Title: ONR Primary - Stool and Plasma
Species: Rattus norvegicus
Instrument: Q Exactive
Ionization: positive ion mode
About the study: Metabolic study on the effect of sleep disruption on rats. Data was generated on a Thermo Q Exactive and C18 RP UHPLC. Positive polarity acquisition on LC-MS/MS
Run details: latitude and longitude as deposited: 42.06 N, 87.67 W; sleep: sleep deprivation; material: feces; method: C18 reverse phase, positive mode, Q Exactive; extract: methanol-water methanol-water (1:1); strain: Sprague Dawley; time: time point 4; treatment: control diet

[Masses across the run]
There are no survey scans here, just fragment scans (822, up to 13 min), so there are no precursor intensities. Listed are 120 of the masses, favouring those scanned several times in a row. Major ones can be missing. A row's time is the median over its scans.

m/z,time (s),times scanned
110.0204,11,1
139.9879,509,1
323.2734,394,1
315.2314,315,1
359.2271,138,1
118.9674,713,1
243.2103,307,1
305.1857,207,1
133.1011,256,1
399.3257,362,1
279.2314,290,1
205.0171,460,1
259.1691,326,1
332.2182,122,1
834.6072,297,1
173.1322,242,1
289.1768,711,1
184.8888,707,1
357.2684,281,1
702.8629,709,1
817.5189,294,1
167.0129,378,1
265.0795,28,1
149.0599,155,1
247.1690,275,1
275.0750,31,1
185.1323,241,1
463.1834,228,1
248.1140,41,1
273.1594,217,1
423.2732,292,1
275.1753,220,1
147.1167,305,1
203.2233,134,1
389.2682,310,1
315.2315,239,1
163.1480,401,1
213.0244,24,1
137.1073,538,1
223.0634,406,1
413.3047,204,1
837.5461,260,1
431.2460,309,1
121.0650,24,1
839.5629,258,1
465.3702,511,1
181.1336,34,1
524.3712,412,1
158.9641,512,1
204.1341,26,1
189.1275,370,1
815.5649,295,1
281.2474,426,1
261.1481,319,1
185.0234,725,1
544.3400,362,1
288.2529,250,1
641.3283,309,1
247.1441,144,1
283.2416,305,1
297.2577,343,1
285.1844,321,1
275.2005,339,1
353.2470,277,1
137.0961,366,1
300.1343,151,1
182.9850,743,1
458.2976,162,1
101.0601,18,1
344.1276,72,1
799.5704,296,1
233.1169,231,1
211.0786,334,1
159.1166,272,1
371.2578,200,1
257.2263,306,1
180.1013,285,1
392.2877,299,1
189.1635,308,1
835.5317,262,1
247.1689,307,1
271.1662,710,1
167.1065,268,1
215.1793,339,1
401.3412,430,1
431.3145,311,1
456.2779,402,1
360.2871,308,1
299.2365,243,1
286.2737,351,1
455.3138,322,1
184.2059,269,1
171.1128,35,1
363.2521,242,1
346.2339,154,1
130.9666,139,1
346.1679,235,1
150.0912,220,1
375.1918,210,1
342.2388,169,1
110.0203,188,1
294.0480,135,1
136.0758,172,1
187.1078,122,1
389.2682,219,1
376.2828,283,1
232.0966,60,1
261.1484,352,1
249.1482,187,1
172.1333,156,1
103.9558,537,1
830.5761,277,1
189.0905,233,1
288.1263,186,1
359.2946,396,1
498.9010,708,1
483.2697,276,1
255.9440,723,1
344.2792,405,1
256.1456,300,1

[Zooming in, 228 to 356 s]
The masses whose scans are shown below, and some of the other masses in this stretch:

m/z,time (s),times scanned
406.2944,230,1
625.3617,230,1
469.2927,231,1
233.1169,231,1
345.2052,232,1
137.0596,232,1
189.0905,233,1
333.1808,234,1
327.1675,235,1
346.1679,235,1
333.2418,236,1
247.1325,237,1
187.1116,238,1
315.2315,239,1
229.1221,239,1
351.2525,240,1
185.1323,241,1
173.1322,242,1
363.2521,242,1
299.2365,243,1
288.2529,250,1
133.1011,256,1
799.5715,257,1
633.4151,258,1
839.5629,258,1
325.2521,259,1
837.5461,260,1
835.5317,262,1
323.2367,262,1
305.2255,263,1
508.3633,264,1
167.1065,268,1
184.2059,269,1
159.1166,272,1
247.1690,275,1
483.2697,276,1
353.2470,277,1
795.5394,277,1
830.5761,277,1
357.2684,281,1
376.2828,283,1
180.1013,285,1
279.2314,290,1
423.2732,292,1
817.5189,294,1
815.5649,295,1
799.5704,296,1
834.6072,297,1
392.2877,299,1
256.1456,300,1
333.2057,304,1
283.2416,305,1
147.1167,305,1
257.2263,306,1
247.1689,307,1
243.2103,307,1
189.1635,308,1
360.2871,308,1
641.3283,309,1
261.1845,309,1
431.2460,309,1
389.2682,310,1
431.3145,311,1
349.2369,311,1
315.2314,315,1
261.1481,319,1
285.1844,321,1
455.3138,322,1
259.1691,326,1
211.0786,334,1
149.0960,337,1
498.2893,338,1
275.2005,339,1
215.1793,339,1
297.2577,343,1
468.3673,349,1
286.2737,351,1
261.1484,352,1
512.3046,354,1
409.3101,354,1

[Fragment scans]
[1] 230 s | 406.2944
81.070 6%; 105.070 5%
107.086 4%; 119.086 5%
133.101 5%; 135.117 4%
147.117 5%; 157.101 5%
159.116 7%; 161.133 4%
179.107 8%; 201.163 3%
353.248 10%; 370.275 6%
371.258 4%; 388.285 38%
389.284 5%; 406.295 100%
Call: C24H40NO4+; most likely C24H39NO4 as [M+H]+. No structure assigned. Class: Steroids and steroid derivatives.
Peaks:
81.070 C6H9+
105.070 C8H9+
107.086 C8H11+
119.086 C9H11+
133.101 C10H13+
135.117 C10H15+
147.117 C11H15+
157.101 C12H13+
161.133 C12H17+
179.107 C11H15O2+
201.163 C15H21+
353.248 C24H33O2+ (loss of 2 H2O + NH3)
370.275 C24H36NO2+ (loss of 2 H2O)
371.258 C24H35O3+ (loss of H2O + NH3)
388.285 C24H38NO3+ (loss of H2O)
406.295 C24H40NO4+ (precursor)
Candidates for C24H39NO4 [M+H]+, with the chance of each:
0.13 CC(CCC(=O)O)C1CCC2C3C(=NO)CC4CC(O)CCC4(C)C3CCC12C
0.10 CC(CCC(=O)O)C1CCC2C3NC(=O)CC4CC(O)CCC4(C)C3CCC12C
0.06 CC(CCC(=O)O)C1CCC2C3CCC4CC(O)CCC4(C)C3CC(=O)NC12C
0.06 CC(CCC(=O)O)C1CCC2C3C(N)C(=O)C4CC(O)CCC4(C)C3CCC12C (in silico)
0.04 CC(CCC(=O)O)C1CCC2C1(C)CCC1C3(C)CCC(O)CC3CC(=O)C12N
0.61 not listed

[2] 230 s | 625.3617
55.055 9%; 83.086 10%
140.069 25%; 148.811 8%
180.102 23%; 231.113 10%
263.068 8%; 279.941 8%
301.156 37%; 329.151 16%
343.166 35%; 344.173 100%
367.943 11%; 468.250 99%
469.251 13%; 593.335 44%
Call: C34H49N4O7+; most likely C34H48N4O7 as [M+H]+. No structure assigned.
Peaks:
55.055 C4H7+
83.086 C6H11+
140.069 C5H8N4O+•
180.102 C10H14NO2+
231.113 C13H15N2O2+
263.068 C12H11N2O5+
301.156 C17H21N2O3+
329.151 C18H21N2O4+
343.166 C19H23N2O4+
344.173 C19H24N2O4+•
468.250 C26H34N3O5+
593.335 C33H45N4O6+ (loss of CH4O)

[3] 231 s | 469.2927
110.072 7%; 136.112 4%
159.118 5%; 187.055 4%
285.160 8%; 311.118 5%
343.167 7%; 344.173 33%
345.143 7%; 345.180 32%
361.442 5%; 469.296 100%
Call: The ion is C27H42NaO5+. This ion alone may not settle the call.

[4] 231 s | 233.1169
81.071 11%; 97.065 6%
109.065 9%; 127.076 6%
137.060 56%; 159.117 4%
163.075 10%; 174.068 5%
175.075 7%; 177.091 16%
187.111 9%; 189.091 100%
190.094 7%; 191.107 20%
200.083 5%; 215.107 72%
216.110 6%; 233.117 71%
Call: The ion is C14H17O3+.
Peaks:
81.071 C6H9+
97.065 C6H9O+
109.065 C7H9O+
127.076 C7H11O2+
137.060 C8H9O2+ (loss of C6H8O)
159.117 C12H15+ (loss of C2H2O3)
163.075 C10H11O2+ (loss of C4H6O)
175.075 C11H11O2+ (loss of C3H6O)
177.091 C11H13O2+ (loss of C3H4O)
187.111 C13H15O+ (loss of CH2O2)
189.091 C12H13O2+ (loss of C2H4O)
191.107 C12H15O2+ (loss of C2H2O)
215.107 C14H15O2+ (loss of H2O)
233.117 C14H17O3+ (precursor)

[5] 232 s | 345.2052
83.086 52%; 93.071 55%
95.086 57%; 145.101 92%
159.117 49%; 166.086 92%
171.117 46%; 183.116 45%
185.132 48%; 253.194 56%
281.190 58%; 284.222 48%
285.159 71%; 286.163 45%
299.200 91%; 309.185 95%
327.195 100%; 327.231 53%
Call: The ion is C21H29O4+.
Peaks:
83.086 C6H11+
93.071 C7H9+
95.086 C7H11+
145.101 C11H13+
159.117 C12H15+
171.117 C13H15+
183.116 C14H15+
185.132 C14H17+
281.190 C20H25O+ (loss of CH2O2 + H2O)
299.200 C20H27O2+ (loss of CH2O2)
309.185 C21H25O2+ (loss of 2 H2O)
327.195 C21H27O3+ (loss of H2O)

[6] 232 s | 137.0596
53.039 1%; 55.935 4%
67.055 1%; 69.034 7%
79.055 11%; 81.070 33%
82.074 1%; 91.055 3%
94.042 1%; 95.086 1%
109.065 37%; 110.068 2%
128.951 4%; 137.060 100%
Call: The ion is C8H9O2+.
Peaks:
69.034 C4H5O+ (loss of C4H4O)
79.055 C6H7+ (loss of C2H2O2)
81.070 C6H9+ (loss of C2O2)
91.055 C7H7+ (loss of CH2O2)
109.065 C7H9O+ (loss of CO)
137.060 C8H9O2+ (precursor)

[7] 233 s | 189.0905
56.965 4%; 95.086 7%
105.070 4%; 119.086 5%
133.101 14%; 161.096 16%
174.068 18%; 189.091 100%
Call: The ion is C12H13O2+.
Peaks:
105.070 C8H9+ (loss of C4H4O2)
119.086 C9H11+ (loss of C3H2O2)
133.101 C10H13+ (loss of C2O2)
161.096 C11H13O+ (loss of CO)
174.068 C11H10O2+•
189.091 C12H13O2+ (precursor)

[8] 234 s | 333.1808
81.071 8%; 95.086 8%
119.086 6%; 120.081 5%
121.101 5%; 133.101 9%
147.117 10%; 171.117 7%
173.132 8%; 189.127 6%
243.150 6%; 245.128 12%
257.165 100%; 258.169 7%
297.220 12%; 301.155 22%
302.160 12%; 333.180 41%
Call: Best ion formula, uncertain: C18H25N2O4+.
Peaks:
81.071 C6H9+
95.086 C7H11+
119.086 C9H11+
120.081 C8H10N+
121.101 C9H13+
133.101 C10H13+
147.117 C11H15+
171.117 C13H15+
173.132 C13H17+
189.127 C13H17O+
243.150 C15H19N2O+ (loss of C3H6O3)
257.165 C16H21N2O+ (loss of C2H4O3)
301.155 C17H21N2O3+ (loss of CH4O)
333.180 C18H25N2O4+ (precursor)

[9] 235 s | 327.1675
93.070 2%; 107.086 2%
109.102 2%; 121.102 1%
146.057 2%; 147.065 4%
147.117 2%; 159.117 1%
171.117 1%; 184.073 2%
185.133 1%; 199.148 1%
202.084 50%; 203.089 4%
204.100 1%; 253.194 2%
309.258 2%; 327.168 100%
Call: Best ion formula, uncertain: C17H24N2NaO3+. A better scan would help confirm this.
Peaks:
202.084 C10H13NNaO2+
327.168 C17H24N2NaO3+ (precursor)

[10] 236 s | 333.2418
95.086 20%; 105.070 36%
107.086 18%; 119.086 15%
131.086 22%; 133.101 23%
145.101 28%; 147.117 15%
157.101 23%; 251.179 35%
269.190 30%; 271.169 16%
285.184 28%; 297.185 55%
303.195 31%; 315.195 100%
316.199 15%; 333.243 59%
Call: The ion is C21H33O3+. A better scan would help confirm this.
Peaks:
95.086 C7H11+
105.070 C8H9+
107.086 C8H11+
119.086 C9H11+
131.086 C10H11+
133.101 C10H13+
145.101 C11H13+
147.117 C11H15+
157.101 C12H13+
251.179 C19H23+
269.190 C19H25O+
271.169 C18H23O2+
285.184 C19H25O2+
303.195 C19H27O3+ (loss of C2H6)
333.243 C21H33O3+ (precursor)
Candidates, with the chance of each:
0.26 Alfaxalone, CC(=O)C1CCC2C3CCC4CC(O)CCC4(C)C3C(=O)CC12C as [M+H]+
0.13 Pregnanetriolone, CC(O)C1(O)CCC2C3CCC4CC(O)CCC4(C)C3C(=O)CC21C as [M+H-H2O]+
0.13 Tetrahydrocorticosterone, CC12CC(O)C3C(CCC4CC(O)CCC43C)C1CCC2C(=O)CO as [M+H-H2O]+
0.12 21-Hydroxypregnenolone, CC12CCC(O)CC1=CCC1C2CCC2(C)C(C(=O)CO)CCC12 as [M+H]+
0.36 not listed

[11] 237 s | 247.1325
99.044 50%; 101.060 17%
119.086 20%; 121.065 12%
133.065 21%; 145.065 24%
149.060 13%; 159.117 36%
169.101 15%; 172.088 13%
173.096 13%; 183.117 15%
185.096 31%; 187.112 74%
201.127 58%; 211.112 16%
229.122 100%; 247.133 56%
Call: The ion is C15H19O3+.
Peaks:
99.044 C5H7O2+
101.060 C5H9O2+
119.086 C9H11+
121.065 C8H9O+
133.065 C9H9O+
145.065 C10H9O+
149.060 C9H9O2+ (loss of C6H10O)
159.117 C12H15+ (loss of C3H4O3)
169.101 C13H13+ (loss of C2H6O3)
172.088 C12H12O+•
173.096 C12H13O+ (loss of C3H6O2)
183.117 C14H15+ (loss of CH2O2 + H2O)
185.096 C13H13O+ (loss of C2H6O2)
187.112 C13H15O+ (loss of C2H4O2)
201.127 C14H17O+ (loss of CH2O2)
211.112 C15H15O+ (loss of 2 H2O)
229.122 C15H17O2+ (loss of H2O)
247.133 C15H19O3+ (precursor)

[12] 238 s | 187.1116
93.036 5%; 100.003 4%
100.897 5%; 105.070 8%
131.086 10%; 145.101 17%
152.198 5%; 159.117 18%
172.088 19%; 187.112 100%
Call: The ion is C13H15O+.
Peaks:
105.070 C8H9+ (loss of C5H6O)
131.086 C10H11+ (loss of C3H4O)
145.101 C11H13+ (loss of C2H2O)
159.117 C12H15+ (loss of CO)
172.088 C12H12O+•
187.112 C13H15O+ (precursor)

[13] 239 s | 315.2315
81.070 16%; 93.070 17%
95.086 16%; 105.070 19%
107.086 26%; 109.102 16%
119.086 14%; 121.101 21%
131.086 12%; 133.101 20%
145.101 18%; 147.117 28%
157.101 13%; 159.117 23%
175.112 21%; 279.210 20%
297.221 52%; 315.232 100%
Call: The ion is C21H31O2+. Class: Steroids and steroid derivatives.
Peaks:
81.070 C6H9+
93.070 C7H9+
95.086 C7H11+
105.070 C8H9+
107.086 C8H11+
109.102 C8H13+
119.086 C9H11+
121.101 C9H13+
131.086 C10H11+
133.101 C10H13+
145.101 C11H13+
147.117 C11H15+
157.101 C12H13+
159.117 C12H15+
175.112 C12H15O+
297.221 C21H29O+ (loss of H2O)
315.232 C21H31O2+ (precursor)

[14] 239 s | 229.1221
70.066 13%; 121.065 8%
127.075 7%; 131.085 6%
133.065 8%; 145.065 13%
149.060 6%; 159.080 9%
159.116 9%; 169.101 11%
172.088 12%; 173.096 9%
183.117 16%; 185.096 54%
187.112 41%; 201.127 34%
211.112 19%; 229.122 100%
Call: Level 4: C15H17O2+.
Peaks:
121.065 C8H9O+
127.075 C7H11O2+
131.085 C10H11+ (loss of C5H6O2)
133.065 C9H9O+ (loss of C6H8O)
145.065 C10H9O+ (loss of C5H8O)
149.060 C9H9O2+ (loss of C6H8)
159.080 C11H11O+ (loss of C4H6O)
169.101 C13H13+ (loss of C2H4O2)
172.088 C12H12O+•
173.096 C12H13O+ (loss of C3H4O)
183.117 C14H15+ (loss of CH2O2)
185.096 C13H13O+ (loss of C2H4O)
187.112 C13H15O+ (loss of C2H2O)
201.127 C14H17O+ (loss of CO)
211.112 C15H15O+ (loss of H2O)
229.122 C15H17O2+ (precursor)

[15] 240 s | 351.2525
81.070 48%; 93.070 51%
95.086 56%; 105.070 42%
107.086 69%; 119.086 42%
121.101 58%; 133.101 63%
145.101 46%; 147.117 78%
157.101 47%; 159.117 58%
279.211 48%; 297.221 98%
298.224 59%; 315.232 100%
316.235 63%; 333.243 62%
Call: The ion is C21H35O4+. Class: Steroids and steroid derivatives.
Peaks:
81.070 C6H9+
93.070 C7H9+
95.086 C7H11+
105.070 C8H9+
107.086 C8H11+
119.086 C9H11+
121.101 C9H13+
133.101 C10H13+
145.101 C11H13+
147.117 C11H15+
157.101 C12H13+
159.117 C12H15+
279.211 C21H27+
297.221 C21H29O+ (loss of 3 H2O)
315.232 C21H31O2+ (loss of 2 H2O)
333.243 C21H33O3+ (loss of H2O)

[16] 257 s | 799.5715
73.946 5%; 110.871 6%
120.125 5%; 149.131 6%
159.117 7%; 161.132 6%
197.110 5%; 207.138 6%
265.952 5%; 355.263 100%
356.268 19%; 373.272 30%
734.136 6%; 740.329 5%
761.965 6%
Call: Best ion formula, uncertain: C48H79O9+. This ion alone may not settle the call.
Peaks:
159.117 C12H15+
161.132 C12H17+
207.138 C13H19O2+
355.263 C24H35O2+

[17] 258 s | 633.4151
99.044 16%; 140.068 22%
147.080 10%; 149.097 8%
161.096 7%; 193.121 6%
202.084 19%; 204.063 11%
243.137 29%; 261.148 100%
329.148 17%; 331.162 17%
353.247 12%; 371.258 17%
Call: Best ion formula, uncertain: C40H57O6+.
Peaks:
99.044 C5H7O2+
147.080 C10H11O+
149.097 C10H13O+
161.096 C11H13O+
261.148 C16H21O3+
353.247 C24H33O2+
371.258 C24H35O3+

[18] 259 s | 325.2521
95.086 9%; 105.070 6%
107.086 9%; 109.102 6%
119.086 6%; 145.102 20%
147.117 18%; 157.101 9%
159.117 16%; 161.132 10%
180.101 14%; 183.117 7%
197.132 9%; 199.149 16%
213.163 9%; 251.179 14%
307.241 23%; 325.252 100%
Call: The ion is C23H33O+.
Peaks:
95.086 C7H11+
105.070 C8H9+
107.086 C8H11+
109.102 C8H13+
119.086 C9H11+
145.102 C11H13+
147.117 C11H15+
157.101 C12H13+
159.117 C12H15+
161.132 C12H17+
183.117 C14H15+
199.149 C15H19+
325.252 C23H33O+ (precursor)

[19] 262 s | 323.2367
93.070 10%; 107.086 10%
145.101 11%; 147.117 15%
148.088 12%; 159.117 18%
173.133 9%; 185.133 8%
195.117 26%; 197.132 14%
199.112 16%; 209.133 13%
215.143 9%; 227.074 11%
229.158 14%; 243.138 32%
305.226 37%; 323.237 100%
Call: Best ion formula, uncertain: C23H31O+. A better scan would help confirm this.
Peaks:
93.070 C7H9+
107.086 C8H11+
145.101 C11H13+
147.117 C11H15+
148.088 C10H12O+•
159.117 C12H15+
173.133 C13H17+
185.133 C14H17+
195.117 C15H15+
197.132 C15H17+
199.112 C14H15O+
209.133 C16H17+
215.143 C15H19O+
229.158 C16H21O+ (loss of C7H10)
305.226 C23H29+ (loss of H2O)
323.237 C23H31O+ (precursor)

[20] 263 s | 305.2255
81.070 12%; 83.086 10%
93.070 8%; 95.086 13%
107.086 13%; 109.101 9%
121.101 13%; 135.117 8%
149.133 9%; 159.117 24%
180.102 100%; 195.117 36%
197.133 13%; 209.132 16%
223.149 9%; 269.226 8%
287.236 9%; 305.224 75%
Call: Fragments with one fitting formula: 159.117 C12H15+, 149.133 C11H17+, 135.117 C10H15+, 121.101 C9H13+, 109.101 C8H13+, 107.086 C8H11+, 95.086 C7H11+, 93.070 C7H9+, 83.086 C6H11+, 81.070 C6H9+.

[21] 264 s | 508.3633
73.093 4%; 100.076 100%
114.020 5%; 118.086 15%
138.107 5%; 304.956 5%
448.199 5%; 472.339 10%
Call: The ion is C29H50NO6+. A better scan would help confirm this.
Peaks:
100.076 C5H10NO+
118.086 C5H12NO2+

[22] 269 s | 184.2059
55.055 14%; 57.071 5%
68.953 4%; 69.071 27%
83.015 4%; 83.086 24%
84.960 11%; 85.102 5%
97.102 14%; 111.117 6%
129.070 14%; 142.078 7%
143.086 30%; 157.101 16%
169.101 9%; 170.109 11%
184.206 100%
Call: The ion is C12H26N+.

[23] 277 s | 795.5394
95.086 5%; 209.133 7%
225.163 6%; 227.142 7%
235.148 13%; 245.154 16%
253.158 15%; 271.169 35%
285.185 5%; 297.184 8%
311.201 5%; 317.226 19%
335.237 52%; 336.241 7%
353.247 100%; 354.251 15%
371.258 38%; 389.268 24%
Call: Best ion formula, uncertain: C48H75O9+. This ion alone may not settle the call.
Peaks:
95.086 C7H11+
209.133 C16H17+
225.163 C17H21+
235.148 C18H19+
245.154 C16H21O2+
253.158 C18H21O+
271.169 C18H23O2+
285.185 C19H25O2+
297.184 C20H25O2+
311.201 C21H27O2+
317.226 C24H29+
335.237 C24H31O+
353.247 C24H33O2+
371.258 C24H35O3+
389.268 C24H37O4+

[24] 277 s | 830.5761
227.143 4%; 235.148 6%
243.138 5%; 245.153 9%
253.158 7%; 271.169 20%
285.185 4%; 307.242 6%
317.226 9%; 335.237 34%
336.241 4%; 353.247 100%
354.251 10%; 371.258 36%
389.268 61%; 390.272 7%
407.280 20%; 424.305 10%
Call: Best ion formula, uncertain: C48H80NO10+. This ion alone may not settle the call.
Peaks:
227.143 C16H19O+
235.148 C18H19+
243.138 C16H19O2+
271.169 C18H23O2+
285.185 C19H25O2+
307.242 C23H31+
317.226 C24H29+
335.237 C24H31O+
353.247 C24H33O2+
371.258 C24H35O3+
389.268 C24H37O4+
407.280 C24H39O5+

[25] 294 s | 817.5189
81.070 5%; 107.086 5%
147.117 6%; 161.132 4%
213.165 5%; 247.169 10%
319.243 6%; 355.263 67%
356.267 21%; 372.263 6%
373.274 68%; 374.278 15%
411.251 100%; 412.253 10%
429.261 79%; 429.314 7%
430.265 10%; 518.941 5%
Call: Fragments with one fitting formula: 147.117 C11H15+, 107.086 C8H11+.

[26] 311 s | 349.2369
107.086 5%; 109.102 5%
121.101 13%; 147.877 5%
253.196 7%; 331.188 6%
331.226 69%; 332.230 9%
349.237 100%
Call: C21H33O4+; most likely C21H32O4 as [M+H]+. No structure assigned.

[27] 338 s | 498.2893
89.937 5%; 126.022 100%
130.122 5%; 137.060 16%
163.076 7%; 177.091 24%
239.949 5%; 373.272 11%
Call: Best ion formula, uncertain: C26H44NO6S+. A better scan would help confirm this.
Peaks:
126.022 C2H8NO3S+
137.060 C8H9O2+
163.076 C10H11O2+
177.091 C11H13O2+

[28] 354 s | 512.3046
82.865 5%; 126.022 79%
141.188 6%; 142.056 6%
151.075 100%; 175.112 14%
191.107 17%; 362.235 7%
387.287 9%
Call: C27H46NO6S+; most likely C27H45NO6S as [M+H]+. No structure assigned.
Peaks:
126.022 C2H8NO3S+
151.075 C9H11O2+
175.112 C12H15O+
191.107 C12H15O2+
362.235 C21H32NO4+
Candidates for C27H45NO6S [M+H]+, with the chance of each:
0.17 Cc1c(O)cc2c(c1C)OC(C)(CCCC(C)CCCC(C)CCC(=O)NCCS(=O)(=O)O)CC2 (in silico)
0.83 not listed

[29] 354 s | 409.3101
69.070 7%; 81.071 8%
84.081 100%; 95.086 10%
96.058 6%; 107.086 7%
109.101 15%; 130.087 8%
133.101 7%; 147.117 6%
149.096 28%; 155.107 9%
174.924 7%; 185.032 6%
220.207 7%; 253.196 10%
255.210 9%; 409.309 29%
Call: Fragments with one fitting formula: 155.107 C9H15O2+, 149.096 C10H13O+, 147.117 C11H15+, 133.101 C10H13+, 130.087 C6H12NO2+, 109.101 C8H13+, 107.086 C8H11+, 95.086 C7H11+, 84.081 C5H10N+, 81.071 C6H9+, 69.070 C5H9+. Commonly read as 84.081 (lysine or pipecolate immonium), though other structures fit.

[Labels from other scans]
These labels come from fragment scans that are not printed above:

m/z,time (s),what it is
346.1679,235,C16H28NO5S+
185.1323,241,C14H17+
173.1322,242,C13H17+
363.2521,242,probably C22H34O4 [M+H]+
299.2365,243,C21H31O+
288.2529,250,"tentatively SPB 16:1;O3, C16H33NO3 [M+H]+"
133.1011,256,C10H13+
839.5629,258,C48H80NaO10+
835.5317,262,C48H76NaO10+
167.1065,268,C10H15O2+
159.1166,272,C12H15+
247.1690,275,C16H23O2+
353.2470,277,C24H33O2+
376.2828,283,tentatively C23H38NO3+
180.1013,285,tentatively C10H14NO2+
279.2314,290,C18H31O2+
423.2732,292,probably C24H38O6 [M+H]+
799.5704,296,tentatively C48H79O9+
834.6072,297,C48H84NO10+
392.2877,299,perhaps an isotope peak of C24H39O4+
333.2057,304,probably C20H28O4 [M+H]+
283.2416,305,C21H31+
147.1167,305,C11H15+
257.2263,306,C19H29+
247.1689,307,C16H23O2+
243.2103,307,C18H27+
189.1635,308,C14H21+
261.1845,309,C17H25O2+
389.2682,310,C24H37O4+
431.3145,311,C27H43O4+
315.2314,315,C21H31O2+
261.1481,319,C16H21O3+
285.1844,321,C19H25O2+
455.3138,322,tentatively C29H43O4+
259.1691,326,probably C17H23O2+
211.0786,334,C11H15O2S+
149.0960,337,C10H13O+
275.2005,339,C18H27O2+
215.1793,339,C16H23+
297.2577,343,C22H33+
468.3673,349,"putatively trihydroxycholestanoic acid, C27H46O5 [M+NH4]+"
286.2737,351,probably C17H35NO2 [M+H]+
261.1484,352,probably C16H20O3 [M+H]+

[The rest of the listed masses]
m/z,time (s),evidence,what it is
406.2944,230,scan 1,probably C24H39NO4 [M+H]+
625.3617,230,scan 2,probably C34H48N4O7 [M+H]+
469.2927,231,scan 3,probably C27H42NaO5+
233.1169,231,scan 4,C14H17O3+
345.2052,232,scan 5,C21H29O4+
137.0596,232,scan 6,C8H9O2+
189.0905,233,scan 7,C12H13O2+
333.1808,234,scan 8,tentatively C18H25N2O4+
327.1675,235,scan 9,tentatively C17H24N2NaO3+
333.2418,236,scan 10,probably C21H33O3+
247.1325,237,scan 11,C15H19O3+
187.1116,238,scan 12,C13H15O+
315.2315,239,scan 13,C21H31O2+
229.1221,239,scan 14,C15H17O2+
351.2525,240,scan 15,C21H35O4+
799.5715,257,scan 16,tentatively C48H79O9+
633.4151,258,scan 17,tentatively C40H57O6+
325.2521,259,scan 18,C23H33O+
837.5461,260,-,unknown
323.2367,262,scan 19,tentatively C23H31O+
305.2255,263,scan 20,unknown
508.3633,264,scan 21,probably C29H50NO6+
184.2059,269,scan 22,probably C12H26N+
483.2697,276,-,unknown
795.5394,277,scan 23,tentatively C48H75O9+
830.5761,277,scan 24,tentatively C48H80NO10+
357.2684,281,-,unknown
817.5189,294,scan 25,unknown
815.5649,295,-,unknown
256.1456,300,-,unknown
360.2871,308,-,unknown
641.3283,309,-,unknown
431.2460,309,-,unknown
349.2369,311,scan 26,probably C21H32O4 [M+H]+
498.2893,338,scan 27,tentatively C26H44NO6S+
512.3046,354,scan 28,probably C27H45NO6S [M+H]+
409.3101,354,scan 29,unknown